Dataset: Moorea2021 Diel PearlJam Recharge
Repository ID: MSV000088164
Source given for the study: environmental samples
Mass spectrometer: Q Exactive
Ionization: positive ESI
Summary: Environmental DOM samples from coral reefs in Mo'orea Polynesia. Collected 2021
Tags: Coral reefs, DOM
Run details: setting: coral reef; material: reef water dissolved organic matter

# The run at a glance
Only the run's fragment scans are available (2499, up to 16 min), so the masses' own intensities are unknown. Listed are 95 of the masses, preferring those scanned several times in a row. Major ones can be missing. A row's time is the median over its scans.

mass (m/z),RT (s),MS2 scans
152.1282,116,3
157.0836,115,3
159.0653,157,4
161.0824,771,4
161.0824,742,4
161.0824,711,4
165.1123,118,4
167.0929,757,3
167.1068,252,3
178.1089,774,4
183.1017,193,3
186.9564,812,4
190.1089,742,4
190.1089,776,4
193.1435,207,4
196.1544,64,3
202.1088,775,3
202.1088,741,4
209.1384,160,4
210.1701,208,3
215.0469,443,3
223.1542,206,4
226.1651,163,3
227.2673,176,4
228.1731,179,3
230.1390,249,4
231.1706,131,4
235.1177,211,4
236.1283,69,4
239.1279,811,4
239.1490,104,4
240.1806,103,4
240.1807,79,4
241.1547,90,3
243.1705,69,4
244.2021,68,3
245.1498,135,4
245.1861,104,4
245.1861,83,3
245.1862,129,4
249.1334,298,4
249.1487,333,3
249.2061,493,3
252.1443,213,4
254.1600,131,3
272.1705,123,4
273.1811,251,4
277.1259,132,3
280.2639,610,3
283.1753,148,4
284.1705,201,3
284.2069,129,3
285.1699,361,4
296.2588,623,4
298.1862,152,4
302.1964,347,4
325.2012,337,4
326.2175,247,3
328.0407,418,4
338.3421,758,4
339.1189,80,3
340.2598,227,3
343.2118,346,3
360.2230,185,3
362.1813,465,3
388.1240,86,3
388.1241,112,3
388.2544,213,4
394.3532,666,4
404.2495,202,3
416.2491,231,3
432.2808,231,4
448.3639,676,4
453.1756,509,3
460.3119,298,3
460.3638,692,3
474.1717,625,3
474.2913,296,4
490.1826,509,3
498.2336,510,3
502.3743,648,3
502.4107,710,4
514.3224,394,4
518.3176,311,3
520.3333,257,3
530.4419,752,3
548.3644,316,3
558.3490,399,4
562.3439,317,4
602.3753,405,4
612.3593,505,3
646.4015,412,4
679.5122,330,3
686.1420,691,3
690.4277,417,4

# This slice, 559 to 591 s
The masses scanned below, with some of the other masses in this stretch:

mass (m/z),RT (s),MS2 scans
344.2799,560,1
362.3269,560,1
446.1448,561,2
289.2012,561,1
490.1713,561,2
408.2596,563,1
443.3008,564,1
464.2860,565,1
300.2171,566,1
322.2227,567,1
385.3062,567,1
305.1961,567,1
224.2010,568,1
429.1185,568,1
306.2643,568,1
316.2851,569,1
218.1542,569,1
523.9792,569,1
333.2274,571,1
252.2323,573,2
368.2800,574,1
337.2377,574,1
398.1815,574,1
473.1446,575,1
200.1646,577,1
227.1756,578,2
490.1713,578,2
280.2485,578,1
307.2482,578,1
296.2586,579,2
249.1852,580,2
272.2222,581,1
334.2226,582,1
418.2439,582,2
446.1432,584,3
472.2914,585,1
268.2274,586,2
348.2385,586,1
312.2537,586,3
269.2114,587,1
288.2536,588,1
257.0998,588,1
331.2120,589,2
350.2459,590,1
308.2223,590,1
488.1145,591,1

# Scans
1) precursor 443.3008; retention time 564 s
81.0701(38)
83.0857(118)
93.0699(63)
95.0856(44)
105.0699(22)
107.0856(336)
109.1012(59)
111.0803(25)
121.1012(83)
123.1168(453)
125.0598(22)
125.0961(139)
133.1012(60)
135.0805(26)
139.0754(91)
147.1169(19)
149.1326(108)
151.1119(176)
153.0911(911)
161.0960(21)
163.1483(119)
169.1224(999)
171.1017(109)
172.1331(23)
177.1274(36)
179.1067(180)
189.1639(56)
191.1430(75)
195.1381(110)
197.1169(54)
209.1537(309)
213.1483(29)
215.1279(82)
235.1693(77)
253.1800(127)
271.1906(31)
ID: Ion C24H43O7+, likely [M+H]+ of C24H42O7; structure open. Confidence 0.85.
Peak formulas, by exact mass:
83.0857 C6H11+
93.0699 C7H9+
95.0856 C7H11+
107.0856 C8H11+
109.1012 C8H13+
121.1012 C9H13+
123.1168 C9H15+
125.0961 C8H13O+
133.1012 C10H13+
139.0754 C8H11O2+
149.1326 C11H17+
151.1119 C10H15O+
153.0911 C9H13O2+
163.1483 C12H19+
169.1224 C10H17O2+
171.1017 C9H15O3+
179.1067 C11H15O2+
189.1639 C14H21+
191.1430 C13H19O+
195.1381 C12H19O2+
197.1169 C11H17O3+
209.1537 C13H21O2+
215.1279 C11H19O4+
235.1693 C15H23O2+
253.1800 C15H25O3+

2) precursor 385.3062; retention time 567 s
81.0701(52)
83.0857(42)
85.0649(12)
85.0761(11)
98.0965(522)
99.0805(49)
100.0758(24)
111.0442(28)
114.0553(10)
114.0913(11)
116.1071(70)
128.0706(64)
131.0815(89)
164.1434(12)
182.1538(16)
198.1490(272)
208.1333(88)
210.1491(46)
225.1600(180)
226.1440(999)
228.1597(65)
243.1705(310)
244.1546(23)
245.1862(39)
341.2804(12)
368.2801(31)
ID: Ion formula probably C21H41N2O4+. Confidence 0.79.
Peak formulas, by exact mass:
81.0701 C6H9+
83.0857 C6H11+
98.0965 C6H12N+
99.0805 C6H11O+
116.1071 C6H14NO+
128.0706 C6H10NO2+
131.0815 C5H11N2O2+
198.1490 C11H20NO2+
208.1333 C12H18NO2+
210.1491 C12H20NO2+
225.1600 C12H21N2O2+
226.1440 C12H20NO3+
228.1597 C12H22NO3+
243.1705 C12H23N2O3+

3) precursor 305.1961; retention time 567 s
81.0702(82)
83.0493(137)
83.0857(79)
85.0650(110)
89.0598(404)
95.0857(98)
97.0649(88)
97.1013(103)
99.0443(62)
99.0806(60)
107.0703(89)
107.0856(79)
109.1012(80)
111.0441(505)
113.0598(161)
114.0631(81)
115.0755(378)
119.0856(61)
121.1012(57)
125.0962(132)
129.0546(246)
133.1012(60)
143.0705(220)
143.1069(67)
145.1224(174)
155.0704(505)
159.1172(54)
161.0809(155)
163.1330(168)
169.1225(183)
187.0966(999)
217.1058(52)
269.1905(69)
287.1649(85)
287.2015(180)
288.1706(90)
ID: Ion C15H29O6+, likely [M+H]+ of C15H28O6; structure open. Confidence 0.96. Likely class: Fatty Acyls.
Peak formulas, by exact mass:
81.0702 C6H9+
83.0493 C5H7O+
83.0857 C6H11+
85.0650 C5H9O+
89.0598 C4H9O2+
95.0857 C7H11+
97.0649 C6H9O+
97.1013 C7H13+
99.0443 C5H7O2+
99.0806 C6H11O+
107.0703 C4H11O3+
107.0856 C8H11+
109.1012 C8H13+
111.0441 C6H7O2+
113.0598 C6H9O2+
115.0755 C6H11O2+
119.0856 C9H11+
121.1012 C9H13+
125.0962 C8H13O+
129.0546 C6H9O3+
133.1012 C10H13+
143.0705 C7H11O3+
143.1069 C8H15O2+
145.1224 C8H17O2+
155.0704 C8H11O3+
159.1172 C12H15+
161.0809 C7H13O4+
163.1330 C8H19O3+
169.1225 C10H17O2+
187.0966 C9H15O4+

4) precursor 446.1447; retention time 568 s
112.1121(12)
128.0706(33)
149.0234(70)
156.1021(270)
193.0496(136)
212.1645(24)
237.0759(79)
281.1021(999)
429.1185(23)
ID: Ion formula probably C22H24NO9+. Confidence 0.88. Likely class: Carboxylic acids and derivatives.
Peak formulas, by exact mass:
149.0234 C8H5O3+
156.1021 C8H14NO2+
193.0496 C10H9O4+
237.0759 C12H13O5+
281.1021 C14H17O6+

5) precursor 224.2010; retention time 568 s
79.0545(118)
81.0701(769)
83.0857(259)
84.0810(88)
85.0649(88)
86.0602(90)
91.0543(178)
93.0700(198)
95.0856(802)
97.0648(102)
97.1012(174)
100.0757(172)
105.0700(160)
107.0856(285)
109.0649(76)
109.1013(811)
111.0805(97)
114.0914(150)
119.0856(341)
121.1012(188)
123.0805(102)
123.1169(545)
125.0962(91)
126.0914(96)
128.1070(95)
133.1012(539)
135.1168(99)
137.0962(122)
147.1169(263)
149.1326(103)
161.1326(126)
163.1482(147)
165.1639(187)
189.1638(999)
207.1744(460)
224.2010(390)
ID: Ion formula C14H26NO+; adduct and structure open. Confidence 0.98.
Peak formulas, by exact mass:
79.0545 C6H7+
81.0701 C6H9+
83.0857 C6H11+
84.0810 C5H10N+
85.0649 C5H9O+
86.0602 C4H8NO+
91.0543 C7H7+
93.0700 C7H9+
95.0856 C7H11+
97.0648 C6H9O+
97.1012 C7H13+
100.0757 C5H10NO+
105.0700 C8H9+
107.0856 C8H11+
109.0649 C7H9O+
109.1013 C8H13+
111.0805 C7H11O+
114.0914 C6H12NO+
119.0856 C9H11+
121.1012 C9H13+
123.0805 C8H11O+
123.1169 C9H15+
125.0962 C8H13O+
126.0914 C7H12NO+
128.1070 C7H14NO+
135.1168 C10H15+
137.0962 C9H13O+
147.1169 C11H15+
149.1326 C11H17+
161.1326 C12H17+
163.1482 C12H19+
165.1639 C12H21+
189.1638 C14H21+
207.1744 C14H23O+
224.2010 C14H26NO+ (precursor)

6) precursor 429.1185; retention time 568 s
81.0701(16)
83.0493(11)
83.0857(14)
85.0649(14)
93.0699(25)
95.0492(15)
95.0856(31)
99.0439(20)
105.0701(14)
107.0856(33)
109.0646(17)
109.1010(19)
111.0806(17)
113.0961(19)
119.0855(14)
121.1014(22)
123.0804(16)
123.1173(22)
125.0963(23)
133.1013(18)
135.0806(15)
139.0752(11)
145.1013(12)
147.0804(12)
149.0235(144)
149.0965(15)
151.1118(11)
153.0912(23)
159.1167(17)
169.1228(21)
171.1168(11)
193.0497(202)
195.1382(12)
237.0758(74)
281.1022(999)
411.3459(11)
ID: Ion formula probably C22H21O9+. Confidence 0.81.
Peak formulas, by exact mass:
149.0235 C8H5O3+
193.0497 C10H9O4+
237.0758 C12H13O5+
281.1022 C14H17O6+

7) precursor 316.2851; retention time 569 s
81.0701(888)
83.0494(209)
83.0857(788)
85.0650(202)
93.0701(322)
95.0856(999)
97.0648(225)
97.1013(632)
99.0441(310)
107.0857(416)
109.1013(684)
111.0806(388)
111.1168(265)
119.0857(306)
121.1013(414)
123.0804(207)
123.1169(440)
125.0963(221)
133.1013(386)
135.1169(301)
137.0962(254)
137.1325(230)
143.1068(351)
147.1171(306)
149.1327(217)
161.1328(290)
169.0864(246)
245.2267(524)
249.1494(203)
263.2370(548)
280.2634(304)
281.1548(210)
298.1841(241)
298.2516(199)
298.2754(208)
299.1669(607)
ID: Ion formula C18H38NO3+; adduct and structure open. Confidence 0.90.
Peak formulas, by exact mass:
81.0701 C6H9+
83.0494 C5H7O+
83.0857 C6H11+
85.0650 C5H9O+
93.0701 C7H9+
95.0856 C7H11+
97.0648 C6H9O+
97.1013 C7H13+
99.0441 C5H7O2+
107.0857 C8H11+
109.1013 C8H13+
111.0806 C7H11O+
111.1168 C8H15+
119.0857 C9H11+
121.1013 C9H13+
123.0804 C8H11O+
123.1169 C9H15+
125.0963 C8H13O+
133.1013 C10H13+
135.1169 C10H15+
137.0962 C9H13O+
137.1325 C10H17+
143.1068 C8H15O2+
147.1171 C11H15+
149.1327 C11H17+
161.1328 C12H17+
245.2267 C18H29+
263.2370 C18H31O+
280.2634 C18H34NO+
298.2754 C18H36NO2+

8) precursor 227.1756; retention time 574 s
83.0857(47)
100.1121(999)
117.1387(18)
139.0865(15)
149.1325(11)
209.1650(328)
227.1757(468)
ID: Ion formula C12H23N2O2+; adduct and structure open. Confidence 1.00.
Peak formulas, by exact mass:
83.0857 C6H11+
100.1121 C6H14N+
209.1650 C12H21N2O+
227.1757 C12H23N2O2+ (precursor)

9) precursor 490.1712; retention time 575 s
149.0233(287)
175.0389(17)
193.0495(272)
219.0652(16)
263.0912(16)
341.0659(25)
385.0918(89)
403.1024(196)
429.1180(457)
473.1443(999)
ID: Ion C24H28NO10+, likely [M+NH4]+ of C24H24O10; structure open. Confidence 0.98. Likely class: Carboxylic acids and derivatives.
Chance of each structure for C24H24O10 [M+NH4]+:
0.22 O=C1OCCOCCOC(=O)c2ccc(cc2)C(=O)OCCOCCOC(=O)c2ccc1cc2
0.13 O=C1OCCOCCOC(=O)c2cccc(c2)C(=O)OCCOCCOC(=O)c2cccc1c2
0.05 O=C1OCCOCCOC(=O)c2ccccc2C(=O)OCCOCCOC(=O)c2ccccc21
0.60 something else
Peak formulas, by exact mass:
149.0233 C8H5O3+
193.0495 C10H9O4+
385.0918 C20H17O8+
403.1024 C20H19O9+
429.1180 C22H21O9+
473.1443 C24H25O10+

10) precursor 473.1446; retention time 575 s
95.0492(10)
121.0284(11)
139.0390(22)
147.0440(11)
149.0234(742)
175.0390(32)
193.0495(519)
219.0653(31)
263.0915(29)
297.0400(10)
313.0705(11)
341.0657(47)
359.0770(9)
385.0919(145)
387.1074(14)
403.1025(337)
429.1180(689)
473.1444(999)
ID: Elutes with scan 9, and the two masses fit one molecule, C24H24O10, as [M+NH4]+ there and [M+H]+ here. That would make the ion C24H25O10+.
Peak formulas, by exact mass:
149.0234 C8H5O3+
175.0390 C10H7O3+
193.0495 C10H9O4+
219.0653 C12H11O4+
341.0657 C18H13O7+
385.0919 C20H17O8+
403.1025 C20H19O9+
429.1180 C22H21O9+
473.1444 C24H25O10+ (precursor)

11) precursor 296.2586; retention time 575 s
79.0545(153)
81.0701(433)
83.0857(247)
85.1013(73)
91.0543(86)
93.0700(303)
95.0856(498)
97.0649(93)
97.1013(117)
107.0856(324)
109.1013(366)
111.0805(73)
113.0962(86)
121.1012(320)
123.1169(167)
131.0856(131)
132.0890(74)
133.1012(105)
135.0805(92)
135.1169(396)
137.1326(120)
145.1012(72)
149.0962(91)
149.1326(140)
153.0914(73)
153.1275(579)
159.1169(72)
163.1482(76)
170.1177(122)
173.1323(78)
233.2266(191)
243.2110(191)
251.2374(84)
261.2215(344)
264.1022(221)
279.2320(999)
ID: Ion formula C18H34NO2+; adduct and structure open. Confidence 1.00.
Peak formulas, by exact mass:
79.0545 C6H7+
81.0701 C6H9+
83.0857 C6H11+
85.1013 C6H13+
91.0543 C7H7+
93.0700 C7H9+
95.0856 C7H11+
97.0649 C6H9O+
97.1013 C7H13+
107.0856 C8H11+
109.1013 C8H13+
111.0805 C7H11O+
113.0962 C7H13O+
121.1012 C9H13+
123.1169 C9H15+
131.0856 C10H11+
133.1012 C10H13+
135.0805 C9H11O+
135.1169 C10H15+
137.1326 C10H17+
145.1012 C11H13+
149.0962 C10H13O+
149.1326 C11H17+
153.0914 C9H13O2+
153.1275 C10H17O+
159.1169 C12H15+
163.1482 C12H19+
170.1177 C9H16NO2+
233.2266 C17H29+
243.2110 C18H27+
251.2374 C17H31O+
261.2215 C18H29O+
279.2320 C18H31O2+

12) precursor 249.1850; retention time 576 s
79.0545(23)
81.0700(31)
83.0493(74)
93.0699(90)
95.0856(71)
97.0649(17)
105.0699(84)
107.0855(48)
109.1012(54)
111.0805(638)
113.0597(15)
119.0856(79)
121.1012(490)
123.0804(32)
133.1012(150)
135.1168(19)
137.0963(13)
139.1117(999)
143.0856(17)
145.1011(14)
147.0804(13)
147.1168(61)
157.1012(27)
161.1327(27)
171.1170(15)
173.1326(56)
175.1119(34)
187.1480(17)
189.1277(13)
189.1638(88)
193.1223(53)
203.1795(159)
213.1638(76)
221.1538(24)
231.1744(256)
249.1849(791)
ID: Ion formula C16H25O2+; adduct and structure open. Confidence 1.00.
Peak formulas, by exact mass:
83.0493 C5H7O+
93.0699 C7H9+
95.0856 C7H11+
105.0699 C8H9+
107.0855 C8H11+
109.1012 C8H13+
111.0805 C7H11O+
119.0856 C9H11+
121.1012 C9H13+
133.1012 C10H13+
139.1117 C9H15O+
147.1168 C11H15+
173.1326 C13H17+
189.1638 C14H21+
193.1223 C12H17O2+
203.1795 C15H23+
213.1638 C16H21+
231.1744 C16H23O+
249.1849 C16H25O2+ (precursor)

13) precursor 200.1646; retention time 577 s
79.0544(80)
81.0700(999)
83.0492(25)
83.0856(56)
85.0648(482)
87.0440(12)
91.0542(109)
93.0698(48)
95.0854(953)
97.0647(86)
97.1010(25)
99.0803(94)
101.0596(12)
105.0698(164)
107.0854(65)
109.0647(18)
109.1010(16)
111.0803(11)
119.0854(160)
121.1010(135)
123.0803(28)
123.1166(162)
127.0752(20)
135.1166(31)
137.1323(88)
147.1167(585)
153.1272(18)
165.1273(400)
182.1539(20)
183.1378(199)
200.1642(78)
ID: Ion formula C11H22NO2+; adduct and structure open. Confidence 0.96.
Peak formulas, by exact mass:
79.0544 C6H7+
81.0700 C6H9+
83.0856 C6H11+
85.0648 C5H9O+
91.0542 C7H7+
93.0698 C7H9+
95.0854 C7H11+
97.0647 C6H9O+
99.0803 C6H11O+
105.0698 C8H9+
107.0854 C8H11+
119.0854 C9H11+
121.1010 C9H13+
123.1166 C9H15+
137.1323 C10H17+
147.1167 C11H15+
165.1273 C11H17O+
183.1378 C11H19O2+
200.1642 C11H22NO2+ (precursor)

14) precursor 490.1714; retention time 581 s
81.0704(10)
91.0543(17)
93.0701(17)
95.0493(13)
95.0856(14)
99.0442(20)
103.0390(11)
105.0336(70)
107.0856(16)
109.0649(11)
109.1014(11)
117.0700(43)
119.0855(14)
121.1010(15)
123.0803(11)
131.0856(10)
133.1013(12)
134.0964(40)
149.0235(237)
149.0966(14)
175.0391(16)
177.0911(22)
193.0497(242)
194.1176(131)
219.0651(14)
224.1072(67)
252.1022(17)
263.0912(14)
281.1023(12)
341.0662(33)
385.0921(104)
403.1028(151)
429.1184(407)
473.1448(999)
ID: Ion C24H28NO10+, likely [M+NH4]+ of C24H24O10; structure open. Confidence 0.95. Likely class: Carboxylic acids and derivatives.
Chance of each structure for C24H24O10 [M+NH4]+:
0.22 O=C1OCCOCCOC(=O)c2ccc(cc2)C(=O)OCCOCCOC(=O)c2ccc1cc2
0.13 O=C1OCCOCCOC(=O)c2cccc(c2)C(=O)OCCOCCOC(=O)c2cccc1c2
0.05 O=C1OCCOCCOC(=O)c2ccccc2C(=O)OCCOCCOC(=O)c2ccccc21
0.60 something else
Peak formulas, by exact mass:
105.0336 C7H5O+
117.0700 C9H9+
149.0235 C8H5O3+
193.0497 C10H9O4+
194.1176 C11H16NO2+
224.1072 C15H14NO+
385.0921 C20H17O8+
403.1028 C20H19O9+
429.1184 C22H21O9+
473.1448 C24H25O10+

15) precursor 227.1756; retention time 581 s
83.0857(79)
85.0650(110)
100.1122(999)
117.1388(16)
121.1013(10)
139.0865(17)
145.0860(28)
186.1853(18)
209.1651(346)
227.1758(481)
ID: Ion formula C12H23N2O2+; adduct and structure open. Confidence 1.00.
Peak formulas, by exact mass:
83.0857 C6H11+
85.0650 C5H9O+
100.1122 C6H14N+
209.1651 C12H21N2O+
227.1758 C12H23N2O2+ (precursor)

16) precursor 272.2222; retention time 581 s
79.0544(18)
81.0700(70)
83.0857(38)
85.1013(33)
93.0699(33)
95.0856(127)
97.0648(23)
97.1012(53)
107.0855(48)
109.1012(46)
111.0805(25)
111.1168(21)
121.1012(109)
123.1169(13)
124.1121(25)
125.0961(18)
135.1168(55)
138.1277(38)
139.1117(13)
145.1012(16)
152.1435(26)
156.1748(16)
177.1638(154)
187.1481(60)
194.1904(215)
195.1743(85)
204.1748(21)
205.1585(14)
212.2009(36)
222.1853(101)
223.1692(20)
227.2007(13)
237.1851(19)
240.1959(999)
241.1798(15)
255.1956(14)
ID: Ion formula C15H30NO3+; adduct and structure open. Confidence 1.00.
Peak formulas, by exact mass:
81.0700 C6H9+
95.0856 C7H11+
97.1012 C7H13+
107.0855 C8H11+
109.1012 C8H13+
121.1012 C9H13+
135.1168 C10H15+
177.1638 C13H21+
187.1481 C14H19+
194.1904 C13H24N+
195.1743 C13H23O+
222.1853 C14H24NO+
240.1959 C14H26NO2+

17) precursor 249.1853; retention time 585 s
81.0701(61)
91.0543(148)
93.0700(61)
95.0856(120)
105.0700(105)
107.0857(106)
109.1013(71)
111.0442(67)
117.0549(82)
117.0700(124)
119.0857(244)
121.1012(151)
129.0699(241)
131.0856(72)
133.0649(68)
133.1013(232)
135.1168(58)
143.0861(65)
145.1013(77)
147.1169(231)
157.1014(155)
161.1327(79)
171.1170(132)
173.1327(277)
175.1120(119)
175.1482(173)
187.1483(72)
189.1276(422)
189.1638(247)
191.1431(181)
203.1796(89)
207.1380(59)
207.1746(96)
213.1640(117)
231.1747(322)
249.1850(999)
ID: Ion formula C16H25O2+; adduct and structure open. Confidence 1.00.
Peak formulas, by exact mass:
81.0701 C6H9+
91.0543 C7H7+
93.0700 C7H9+
95.0856 C7H11+
105.0700 C8H9+
107.0857 C8H11+
109.1013 C8H13+
111.0442 C6H7O2+
117.0700 C9H9+
119.0857 C9H11+
121.1012 C9H13+
129.0699 C10H9+
131.0856 C10H11+
133.0649 C9H9O+
133.1013 C10H13+
135.1168 C10H15+
145.1013 C11H13+
147.1169 C11H15+
161.1327 C12H17+
171.1170 C13H15+
173.1327 C13H17+
175.1120 C12H15O+
175.1482 C13H19+
187.1483 C14H19+
189.1276 C13H17O+
189.1638 C14H21+
191.1431 C13H19O+
203.1796 C15H23+
207.1380 C13H19O2+
207.1746 C14H23O+
213.1640 C16H21+
231.1747 C16H23O+
249.1850 C16H25O2+ (precursor)

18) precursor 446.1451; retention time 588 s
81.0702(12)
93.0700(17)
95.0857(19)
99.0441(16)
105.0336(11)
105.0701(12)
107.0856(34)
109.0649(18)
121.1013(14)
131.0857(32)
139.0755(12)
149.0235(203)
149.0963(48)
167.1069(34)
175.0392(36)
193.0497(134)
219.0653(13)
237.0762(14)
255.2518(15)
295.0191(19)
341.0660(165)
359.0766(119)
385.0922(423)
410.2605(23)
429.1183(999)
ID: Ion C22H24NO9+, likely [M+NH4]+ of C22H20O9; structure open. Confidence 0.99. Likely class: Carboxylic acids and derivatives.
Chance of each structure for C22H20O9 [M+NH4]+:
0.26 O=C1OCCOCCOC(=O)c2ccc(cc2)C(=O)OCCOC(=O)c2ccc1cc2
0.12 O=C1OCCOCCOC(=O)c2cccc(c2)C(=O)OCCOC(=O)c2cccc1c2
0.09 O=C1OCCOCCOC(=O)c2ccccc2C(=O)OCCOC(=O)c2ccccc21
0.53 something else
Peak formulas, by exact mass:
149.0235 C8H5O3+
149.0963 C10H13O+
193.0497 C10H9O4+
341.0660 C18H13O7+
359.0766 C18H15O8+
385.0922 C20H17O8+
429.1183 C22H21O9+

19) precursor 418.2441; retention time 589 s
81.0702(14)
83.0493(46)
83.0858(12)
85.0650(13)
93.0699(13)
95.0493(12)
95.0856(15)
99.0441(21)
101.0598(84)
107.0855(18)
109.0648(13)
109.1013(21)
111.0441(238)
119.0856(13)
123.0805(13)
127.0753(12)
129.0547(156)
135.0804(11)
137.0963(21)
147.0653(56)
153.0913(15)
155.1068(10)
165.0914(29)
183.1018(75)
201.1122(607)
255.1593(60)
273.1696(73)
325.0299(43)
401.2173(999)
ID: Ion formula C20H36NO8+; adduct and structure open. Confidence 1.00.
Peak formulas, by exact mass:
83.0493 C5H7O+
101.0598 C5H9O2+
111.0441 C6H7O2+
129.0547 C6H9O3+
147.0653 C6H11O4+
183.1018 C10H15O3+
201.1122 C10H17O4+
255.1593 C14H23O4+
273.1696 C14H25O5+
401.2173 C20H33O8+

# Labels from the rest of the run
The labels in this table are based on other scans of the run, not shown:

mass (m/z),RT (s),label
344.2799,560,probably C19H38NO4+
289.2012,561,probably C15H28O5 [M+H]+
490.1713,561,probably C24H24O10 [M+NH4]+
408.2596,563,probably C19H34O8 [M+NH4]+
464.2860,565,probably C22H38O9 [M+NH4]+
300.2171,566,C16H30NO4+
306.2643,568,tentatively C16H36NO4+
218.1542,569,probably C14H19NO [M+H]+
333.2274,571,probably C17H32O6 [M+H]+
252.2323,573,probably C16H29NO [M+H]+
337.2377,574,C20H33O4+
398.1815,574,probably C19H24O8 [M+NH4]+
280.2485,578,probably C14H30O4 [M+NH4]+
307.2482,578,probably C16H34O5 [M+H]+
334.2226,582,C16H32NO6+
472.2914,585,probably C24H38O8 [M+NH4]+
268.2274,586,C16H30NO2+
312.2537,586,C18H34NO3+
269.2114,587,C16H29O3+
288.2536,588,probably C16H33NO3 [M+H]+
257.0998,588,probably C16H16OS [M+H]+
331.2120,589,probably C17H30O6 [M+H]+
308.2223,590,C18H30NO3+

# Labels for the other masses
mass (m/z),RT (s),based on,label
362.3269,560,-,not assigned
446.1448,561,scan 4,tentatively C22H24NO9+
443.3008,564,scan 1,probably C24H42O7 [M+H]+
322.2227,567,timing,probably [M+NH4]+ of the molecule that gives 305.1961 (C15H28O6)
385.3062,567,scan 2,tentatively C21H41N2O4+
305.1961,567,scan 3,probably C15H28O6 [M+H]+
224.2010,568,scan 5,C14H26NO+
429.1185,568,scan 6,tentatively C22H21O9+
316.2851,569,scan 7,C18H38NO3+
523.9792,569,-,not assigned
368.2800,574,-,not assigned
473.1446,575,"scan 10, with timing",probably [M+H]+ of the molecule that gives 490.1713 (C24H24O10)
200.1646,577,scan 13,C11H22NO2+
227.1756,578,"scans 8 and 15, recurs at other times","C12H23N2O2+ (perhaps background, or a peak's tail)"
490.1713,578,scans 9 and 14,probably C24H24O10 [M+NH4]+
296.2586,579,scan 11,C18H34NO2+
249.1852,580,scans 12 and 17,C16H25O2+
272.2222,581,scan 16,C15H30NO3+
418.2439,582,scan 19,C20H36NO8+
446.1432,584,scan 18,probably C22H20O9 [M+NH4]+
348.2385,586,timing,probably [M+NH4]+ of the molecule that gives 331.2120 (C17H30O6)
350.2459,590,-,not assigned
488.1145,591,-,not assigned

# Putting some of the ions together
- At 567 s, 2 masses probably come from one molecule, C15H28O6: 305.1961 [M+H]+ and 322.2227 [M+NH4]+.
- At 578 s, 2 masses probably come from one molecule, C24H24O10: 490.1713 [M+NH4]+ and 473.1446 [M+H]+.
- At 589 s, 2 masses probably come from one molecule, C17H30O6: 331.2120 [M+H]+ and 348.2385 [M+NH4]+.